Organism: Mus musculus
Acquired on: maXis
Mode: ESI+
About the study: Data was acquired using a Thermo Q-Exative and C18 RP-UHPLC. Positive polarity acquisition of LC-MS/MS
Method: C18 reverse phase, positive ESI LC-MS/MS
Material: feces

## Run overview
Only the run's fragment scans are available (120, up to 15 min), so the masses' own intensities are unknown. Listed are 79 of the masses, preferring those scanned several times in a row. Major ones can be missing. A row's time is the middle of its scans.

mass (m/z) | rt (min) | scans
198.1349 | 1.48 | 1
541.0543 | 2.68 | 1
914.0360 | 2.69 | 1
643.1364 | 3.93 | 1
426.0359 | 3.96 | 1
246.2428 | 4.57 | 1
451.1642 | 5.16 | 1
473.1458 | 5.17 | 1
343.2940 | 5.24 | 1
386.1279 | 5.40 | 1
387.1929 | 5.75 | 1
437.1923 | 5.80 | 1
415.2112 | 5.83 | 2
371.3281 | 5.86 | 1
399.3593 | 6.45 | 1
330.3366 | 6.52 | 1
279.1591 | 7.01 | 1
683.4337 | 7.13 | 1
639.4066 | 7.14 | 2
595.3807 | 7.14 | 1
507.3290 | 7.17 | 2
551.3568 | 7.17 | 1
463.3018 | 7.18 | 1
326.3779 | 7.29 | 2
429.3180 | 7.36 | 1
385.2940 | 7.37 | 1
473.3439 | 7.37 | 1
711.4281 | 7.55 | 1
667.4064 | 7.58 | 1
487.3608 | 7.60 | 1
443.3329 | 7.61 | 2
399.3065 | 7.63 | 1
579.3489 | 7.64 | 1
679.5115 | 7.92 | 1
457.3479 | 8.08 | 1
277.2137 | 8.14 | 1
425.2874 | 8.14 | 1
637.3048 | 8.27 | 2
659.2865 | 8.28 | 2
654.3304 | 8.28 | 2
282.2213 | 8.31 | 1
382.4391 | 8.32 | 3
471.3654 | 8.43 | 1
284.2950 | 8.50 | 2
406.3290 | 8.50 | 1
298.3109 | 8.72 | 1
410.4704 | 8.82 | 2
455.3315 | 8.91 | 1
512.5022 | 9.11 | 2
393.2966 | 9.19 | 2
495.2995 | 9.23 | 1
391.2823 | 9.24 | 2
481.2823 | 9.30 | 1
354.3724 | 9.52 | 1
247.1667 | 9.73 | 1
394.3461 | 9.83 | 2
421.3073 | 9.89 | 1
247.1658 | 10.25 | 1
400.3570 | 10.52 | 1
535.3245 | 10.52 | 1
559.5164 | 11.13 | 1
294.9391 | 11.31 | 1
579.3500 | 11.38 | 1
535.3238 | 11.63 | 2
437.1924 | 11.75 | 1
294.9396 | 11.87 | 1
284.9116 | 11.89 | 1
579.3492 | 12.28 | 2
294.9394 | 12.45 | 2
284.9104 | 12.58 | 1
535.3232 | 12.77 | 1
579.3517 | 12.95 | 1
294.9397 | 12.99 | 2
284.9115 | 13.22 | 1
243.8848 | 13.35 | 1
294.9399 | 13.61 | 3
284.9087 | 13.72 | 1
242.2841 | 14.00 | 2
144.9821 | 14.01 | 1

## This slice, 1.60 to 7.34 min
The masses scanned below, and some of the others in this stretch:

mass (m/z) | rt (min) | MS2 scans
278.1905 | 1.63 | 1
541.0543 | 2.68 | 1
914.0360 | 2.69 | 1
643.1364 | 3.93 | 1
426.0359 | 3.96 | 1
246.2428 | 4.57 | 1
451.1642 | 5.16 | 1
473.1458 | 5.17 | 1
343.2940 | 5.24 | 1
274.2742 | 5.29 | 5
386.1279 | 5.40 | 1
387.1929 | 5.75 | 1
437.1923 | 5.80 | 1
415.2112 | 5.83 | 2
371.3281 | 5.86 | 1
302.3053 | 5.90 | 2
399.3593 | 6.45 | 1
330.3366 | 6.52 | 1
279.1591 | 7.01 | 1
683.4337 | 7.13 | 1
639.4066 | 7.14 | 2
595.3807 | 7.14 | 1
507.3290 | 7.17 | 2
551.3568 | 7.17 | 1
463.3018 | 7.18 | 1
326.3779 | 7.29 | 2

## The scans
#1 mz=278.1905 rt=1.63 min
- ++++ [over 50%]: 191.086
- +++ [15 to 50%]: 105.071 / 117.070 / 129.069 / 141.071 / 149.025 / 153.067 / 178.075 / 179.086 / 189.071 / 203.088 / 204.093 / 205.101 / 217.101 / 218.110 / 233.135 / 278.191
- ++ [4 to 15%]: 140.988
The ion is C20H24N+. Much of the strong signal is not assigned to this ion.

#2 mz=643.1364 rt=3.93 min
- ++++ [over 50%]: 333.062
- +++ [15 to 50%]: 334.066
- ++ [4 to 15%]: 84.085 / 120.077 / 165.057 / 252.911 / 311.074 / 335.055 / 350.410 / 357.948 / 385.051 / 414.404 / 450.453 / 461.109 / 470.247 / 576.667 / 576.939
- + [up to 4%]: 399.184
Tentative composition C24H28N8NaO8S2+. A better scan would help confirm this. Estimated probability 0.78.
Peak assignments:
- 165.057 = C6H13O3S+

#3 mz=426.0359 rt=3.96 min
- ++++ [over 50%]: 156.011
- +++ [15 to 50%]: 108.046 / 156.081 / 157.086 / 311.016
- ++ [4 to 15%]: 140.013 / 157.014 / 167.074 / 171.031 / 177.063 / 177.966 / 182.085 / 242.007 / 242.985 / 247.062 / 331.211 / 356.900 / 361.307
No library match. Formula candidates: C12H17N3O10PS+, score 0.18. Low-mass fragments fit 156.081 C11H10N+, 108.046 C6H6NO+.

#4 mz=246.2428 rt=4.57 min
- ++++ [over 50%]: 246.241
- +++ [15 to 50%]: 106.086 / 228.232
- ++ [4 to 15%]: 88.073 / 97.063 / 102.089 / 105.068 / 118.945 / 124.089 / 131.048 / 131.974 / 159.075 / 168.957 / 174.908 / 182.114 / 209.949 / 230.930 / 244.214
The ion is C14H32NO2+.

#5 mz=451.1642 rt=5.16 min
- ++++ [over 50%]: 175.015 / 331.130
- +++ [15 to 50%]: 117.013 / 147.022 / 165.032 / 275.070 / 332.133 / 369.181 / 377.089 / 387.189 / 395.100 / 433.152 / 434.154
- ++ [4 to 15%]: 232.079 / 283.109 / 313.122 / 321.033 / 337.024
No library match. Formula: undetermined. Neutral losses: H2O to 433.152, C4H8 to 395.100.

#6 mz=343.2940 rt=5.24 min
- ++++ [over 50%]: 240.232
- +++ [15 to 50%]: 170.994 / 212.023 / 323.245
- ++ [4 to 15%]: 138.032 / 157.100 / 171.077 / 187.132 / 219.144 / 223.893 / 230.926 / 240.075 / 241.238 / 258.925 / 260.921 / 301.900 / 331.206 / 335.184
Tentative composition C19H39N2O3+. Much of the strong signal is not assigned to this ion.

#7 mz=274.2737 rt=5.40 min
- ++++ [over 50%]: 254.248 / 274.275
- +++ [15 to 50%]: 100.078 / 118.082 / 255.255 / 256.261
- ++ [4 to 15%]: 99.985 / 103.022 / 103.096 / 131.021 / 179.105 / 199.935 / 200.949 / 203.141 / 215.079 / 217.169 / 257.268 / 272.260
Tentative composition C16H36NO2+.

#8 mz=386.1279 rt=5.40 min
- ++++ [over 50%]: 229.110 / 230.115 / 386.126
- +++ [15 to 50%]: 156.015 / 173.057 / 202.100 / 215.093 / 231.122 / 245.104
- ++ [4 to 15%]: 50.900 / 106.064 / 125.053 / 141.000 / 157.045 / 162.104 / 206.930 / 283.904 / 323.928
Likely formula C18H19N5O3S ([M+H]+, ion C18H20N5O3S+). Estimated probability 0.80.
Peak assignments:
- 386.126 = precursor
- 245.104 = C12H13N4O2+
- 231.122 = C15H19S+
- 215.093 = C11H11N4O+
- 141.000 = C6H5O2S+

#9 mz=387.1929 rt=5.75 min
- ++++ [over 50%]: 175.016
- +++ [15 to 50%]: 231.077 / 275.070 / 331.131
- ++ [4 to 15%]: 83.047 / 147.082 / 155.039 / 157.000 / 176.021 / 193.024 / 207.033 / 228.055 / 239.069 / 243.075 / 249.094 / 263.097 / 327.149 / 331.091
Tentative composition C21H27N2O5+.

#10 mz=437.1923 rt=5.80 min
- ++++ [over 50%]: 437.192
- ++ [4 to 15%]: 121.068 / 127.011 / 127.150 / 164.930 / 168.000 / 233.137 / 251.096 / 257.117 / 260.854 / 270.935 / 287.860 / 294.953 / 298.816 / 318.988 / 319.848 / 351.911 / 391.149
Tentative composition C24H30NaO6+. A better scan would help confirm this.

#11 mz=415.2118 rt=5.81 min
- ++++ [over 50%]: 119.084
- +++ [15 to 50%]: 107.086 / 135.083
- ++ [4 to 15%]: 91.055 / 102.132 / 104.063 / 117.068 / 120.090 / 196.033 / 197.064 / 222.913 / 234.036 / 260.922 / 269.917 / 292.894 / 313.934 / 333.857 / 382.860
The ion is C24H31O6+. Estimated probability 0.96.
Peak assignments:
- 119.084 = C9H11+
- 107.086 = C8H11+
- 91.055 = C7H7+

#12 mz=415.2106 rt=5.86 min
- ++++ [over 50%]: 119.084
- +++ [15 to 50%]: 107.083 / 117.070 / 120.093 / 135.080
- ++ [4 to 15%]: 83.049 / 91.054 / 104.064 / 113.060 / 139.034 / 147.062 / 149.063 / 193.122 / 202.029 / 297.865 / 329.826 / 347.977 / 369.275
Tentatively CC(=O)OCC(=CC(=O)O)CCC1C(C=O)=CC(O)C2C(C)(C)CCCC12C or a related isomer (C22H32O6, [M+Na]+). A better scan would help confirm this. Estimated probability 0.54.
Structure candidates for C22H32O6 [M+Na]+, most likely first:
- 0.34 CC(=O)OCC(=CC(=O)O)CCC1C(C=O)=CC(O)C2C(C)(C)CCCC12C
- 0.66 none of these
Peak assignments:
- 193.122 = C12H17O2+
- 135.080 = C9H11O+
- 117.070 = C9H9+
- 113.060 = C6H9O2+
- 91.054 = C7H7+
- 83.049 = C5H7O+

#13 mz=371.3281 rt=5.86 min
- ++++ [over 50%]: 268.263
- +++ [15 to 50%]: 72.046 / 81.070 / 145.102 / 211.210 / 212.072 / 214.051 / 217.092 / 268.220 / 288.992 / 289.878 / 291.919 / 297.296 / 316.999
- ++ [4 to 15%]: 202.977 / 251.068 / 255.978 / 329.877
Tentative composition C21H43N2O3+. A better scan would help confirm this. Much of the strong signal is not assigned to this ion.

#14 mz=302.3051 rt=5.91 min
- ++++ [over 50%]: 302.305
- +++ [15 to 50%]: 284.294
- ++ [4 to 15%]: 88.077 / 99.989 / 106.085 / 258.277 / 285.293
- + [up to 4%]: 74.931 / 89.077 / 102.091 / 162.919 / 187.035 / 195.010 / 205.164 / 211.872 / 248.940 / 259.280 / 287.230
The ion is C18H40NO2+. Estimated probability 0.98.
Structure candidates for C18H36O2 [M+NH4]+, most likely first:
- 0.11 stearic acid, CCCCCCCCCCCCCCCCCC(=O)O
- 0.89 none of these
Peak assignments:
- 302.305 = precursor
- 284.294 = C18H38NO+
- 258.277 = C16H36NO+
- 102.091 = C5H12NO+
- 88.077 = C4H10NO+

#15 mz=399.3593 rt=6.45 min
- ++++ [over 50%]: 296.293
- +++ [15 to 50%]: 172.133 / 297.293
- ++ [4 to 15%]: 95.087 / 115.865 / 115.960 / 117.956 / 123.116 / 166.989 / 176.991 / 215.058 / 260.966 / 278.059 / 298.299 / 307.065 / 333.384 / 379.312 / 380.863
Likely formula C23H46N2O3 ([M+H]+, ion C23H47N2O3+). Much of the strong signal is not assigned to this ion.

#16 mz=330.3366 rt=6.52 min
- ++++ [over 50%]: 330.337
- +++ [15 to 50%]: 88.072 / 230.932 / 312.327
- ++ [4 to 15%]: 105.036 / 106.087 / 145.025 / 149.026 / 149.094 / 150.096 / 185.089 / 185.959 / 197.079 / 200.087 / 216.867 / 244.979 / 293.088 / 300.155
The ion is C20H44NO2+. Much of the strong signal is not assigned to this ion.

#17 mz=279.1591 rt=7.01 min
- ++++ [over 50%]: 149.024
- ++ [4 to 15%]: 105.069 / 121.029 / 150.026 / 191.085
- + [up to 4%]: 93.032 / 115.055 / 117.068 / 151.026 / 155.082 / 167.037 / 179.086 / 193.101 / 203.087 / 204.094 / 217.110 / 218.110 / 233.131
Likely formula C16H22O4 ([M+H]+, ion C16H23O4+). Estimated probability 0.94. Likely class: Benzene and substituted derivatives.
Structure candidates for C16H22O4 [M+H]+, most likely first:
- 0.22 Octyl hydrogen phthalate, CCCCCCCCOC(=O)c1ccccc1C(=O)O
- 0.05 Dibutyl phthalate, CCCCOC(=O)c1ccccc1C(=O)OCCCC
- 0.04 Diisobutyl phthalate, CC(C)COC(=O)c1ccccc1C(=O)OCC(C)C
- 0.69 none of these
Peak assignments:
- 191.085 = C15H11+
- 149.024 = C8H5O3+
- 121.029 = C7H5O2+
- 105.069 = C8H9+

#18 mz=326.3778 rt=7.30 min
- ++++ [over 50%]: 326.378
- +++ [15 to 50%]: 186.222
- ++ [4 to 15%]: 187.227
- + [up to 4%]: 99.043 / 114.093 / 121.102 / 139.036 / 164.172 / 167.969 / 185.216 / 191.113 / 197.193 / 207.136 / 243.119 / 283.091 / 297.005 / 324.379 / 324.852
Tentatively Didecyl-dimethylammonium, CCCCCCCCCC[N+](C)(C)CCCCCCCCCC or a related isomer (C22H48N, [M]+). Estimated probability 0.58. Likely class: Organonitrogen compounds.
Peak assignments:
- 326.378 = precursor
- 186.222 = C12H28N+

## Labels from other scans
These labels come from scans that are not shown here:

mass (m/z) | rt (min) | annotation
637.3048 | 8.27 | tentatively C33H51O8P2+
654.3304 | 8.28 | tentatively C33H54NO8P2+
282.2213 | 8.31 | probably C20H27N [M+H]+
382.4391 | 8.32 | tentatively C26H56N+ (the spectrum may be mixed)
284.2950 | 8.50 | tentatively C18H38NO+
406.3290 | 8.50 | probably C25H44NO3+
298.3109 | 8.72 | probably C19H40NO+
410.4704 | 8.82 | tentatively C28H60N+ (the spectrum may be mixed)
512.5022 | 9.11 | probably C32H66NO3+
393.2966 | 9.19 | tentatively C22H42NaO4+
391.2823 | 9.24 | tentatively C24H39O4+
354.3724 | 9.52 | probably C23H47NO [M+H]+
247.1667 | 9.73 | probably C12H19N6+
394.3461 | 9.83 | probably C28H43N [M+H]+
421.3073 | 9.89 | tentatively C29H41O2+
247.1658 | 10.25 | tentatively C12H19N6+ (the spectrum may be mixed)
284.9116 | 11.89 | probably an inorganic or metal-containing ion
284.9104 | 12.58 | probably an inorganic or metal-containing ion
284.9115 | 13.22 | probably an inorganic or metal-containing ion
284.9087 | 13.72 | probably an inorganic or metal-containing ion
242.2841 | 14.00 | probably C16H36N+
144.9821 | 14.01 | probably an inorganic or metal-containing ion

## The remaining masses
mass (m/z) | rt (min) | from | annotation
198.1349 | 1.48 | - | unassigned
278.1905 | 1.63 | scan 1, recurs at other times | probably C20H24N+ (the spectrum may be mixed) (perhaps background, or a peak's tail)
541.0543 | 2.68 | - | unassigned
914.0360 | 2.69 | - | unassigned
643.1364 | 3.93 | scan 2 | tentatively C24H28N8NaO8S2+
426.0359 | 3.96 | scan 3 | unassigned
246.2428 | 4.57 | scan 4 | probably C14H32NO2+
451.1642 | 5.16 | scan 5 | unassigned
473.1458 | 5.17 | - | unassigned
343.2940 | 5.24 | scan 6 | tentatively C19H39N2O3+ (the spectrum may be mixed)
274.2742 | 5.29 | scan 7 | tentatively C16H36NO2+
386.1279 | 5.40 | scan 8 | probably C18H19N5O3S [M+H]+
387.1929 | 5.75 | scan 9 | tentatively C21H27N2O5+
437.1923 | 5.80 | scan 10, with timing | tentatively C24H30NaO6+, though it may just be [M+2Na-H]+ of the molecule that gives 415.2112 (C22H32O6)
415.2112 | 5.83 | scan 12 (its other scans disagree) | tentatively CC(=O)OCC(=CC(=O)O)CCC1C(C=O)=CC(O)C2C(C)(C)CCCC12C or an isomer, C22H32O6 [M+Na]+
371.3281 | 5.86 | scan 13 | tentatively C21H43N2O3+ (the spectrum may be mixed)
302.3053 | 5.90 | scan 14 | C18H40NO2+
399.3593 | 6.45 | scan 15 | probably C23H46N2O3 [M+H]+ (the spectrum may be mixed)
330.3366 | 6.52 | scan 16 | probably C20H44NO2+ (the spectrum may be mixed)
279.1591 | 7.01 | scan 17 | probably C16H22O4 [M+H]+
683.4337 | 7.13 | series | probably an ethoxylated polymer, one of a series with steps of C2H4O
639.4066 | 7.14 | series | probably an ethoxylated polymer, one of a series with steps of C2H4O
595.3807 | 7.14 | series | probably an ethoxylated polymer, one of a series with steps of C2H4O
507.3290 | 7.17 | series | probably an ethoxylated polymer, one of a series with steps of C2H4O
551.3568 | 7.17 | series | probably an ethoxylated polymer, one of a series with steps of C2H4O
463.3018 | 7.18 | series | probably an ethoxylated polymer, one of a series with steps of C2H4O
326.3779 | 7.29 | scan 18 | tentatively Didecyl-dimethylammonium or an isomer, C22H48N [M]+, usually a lab contaminant
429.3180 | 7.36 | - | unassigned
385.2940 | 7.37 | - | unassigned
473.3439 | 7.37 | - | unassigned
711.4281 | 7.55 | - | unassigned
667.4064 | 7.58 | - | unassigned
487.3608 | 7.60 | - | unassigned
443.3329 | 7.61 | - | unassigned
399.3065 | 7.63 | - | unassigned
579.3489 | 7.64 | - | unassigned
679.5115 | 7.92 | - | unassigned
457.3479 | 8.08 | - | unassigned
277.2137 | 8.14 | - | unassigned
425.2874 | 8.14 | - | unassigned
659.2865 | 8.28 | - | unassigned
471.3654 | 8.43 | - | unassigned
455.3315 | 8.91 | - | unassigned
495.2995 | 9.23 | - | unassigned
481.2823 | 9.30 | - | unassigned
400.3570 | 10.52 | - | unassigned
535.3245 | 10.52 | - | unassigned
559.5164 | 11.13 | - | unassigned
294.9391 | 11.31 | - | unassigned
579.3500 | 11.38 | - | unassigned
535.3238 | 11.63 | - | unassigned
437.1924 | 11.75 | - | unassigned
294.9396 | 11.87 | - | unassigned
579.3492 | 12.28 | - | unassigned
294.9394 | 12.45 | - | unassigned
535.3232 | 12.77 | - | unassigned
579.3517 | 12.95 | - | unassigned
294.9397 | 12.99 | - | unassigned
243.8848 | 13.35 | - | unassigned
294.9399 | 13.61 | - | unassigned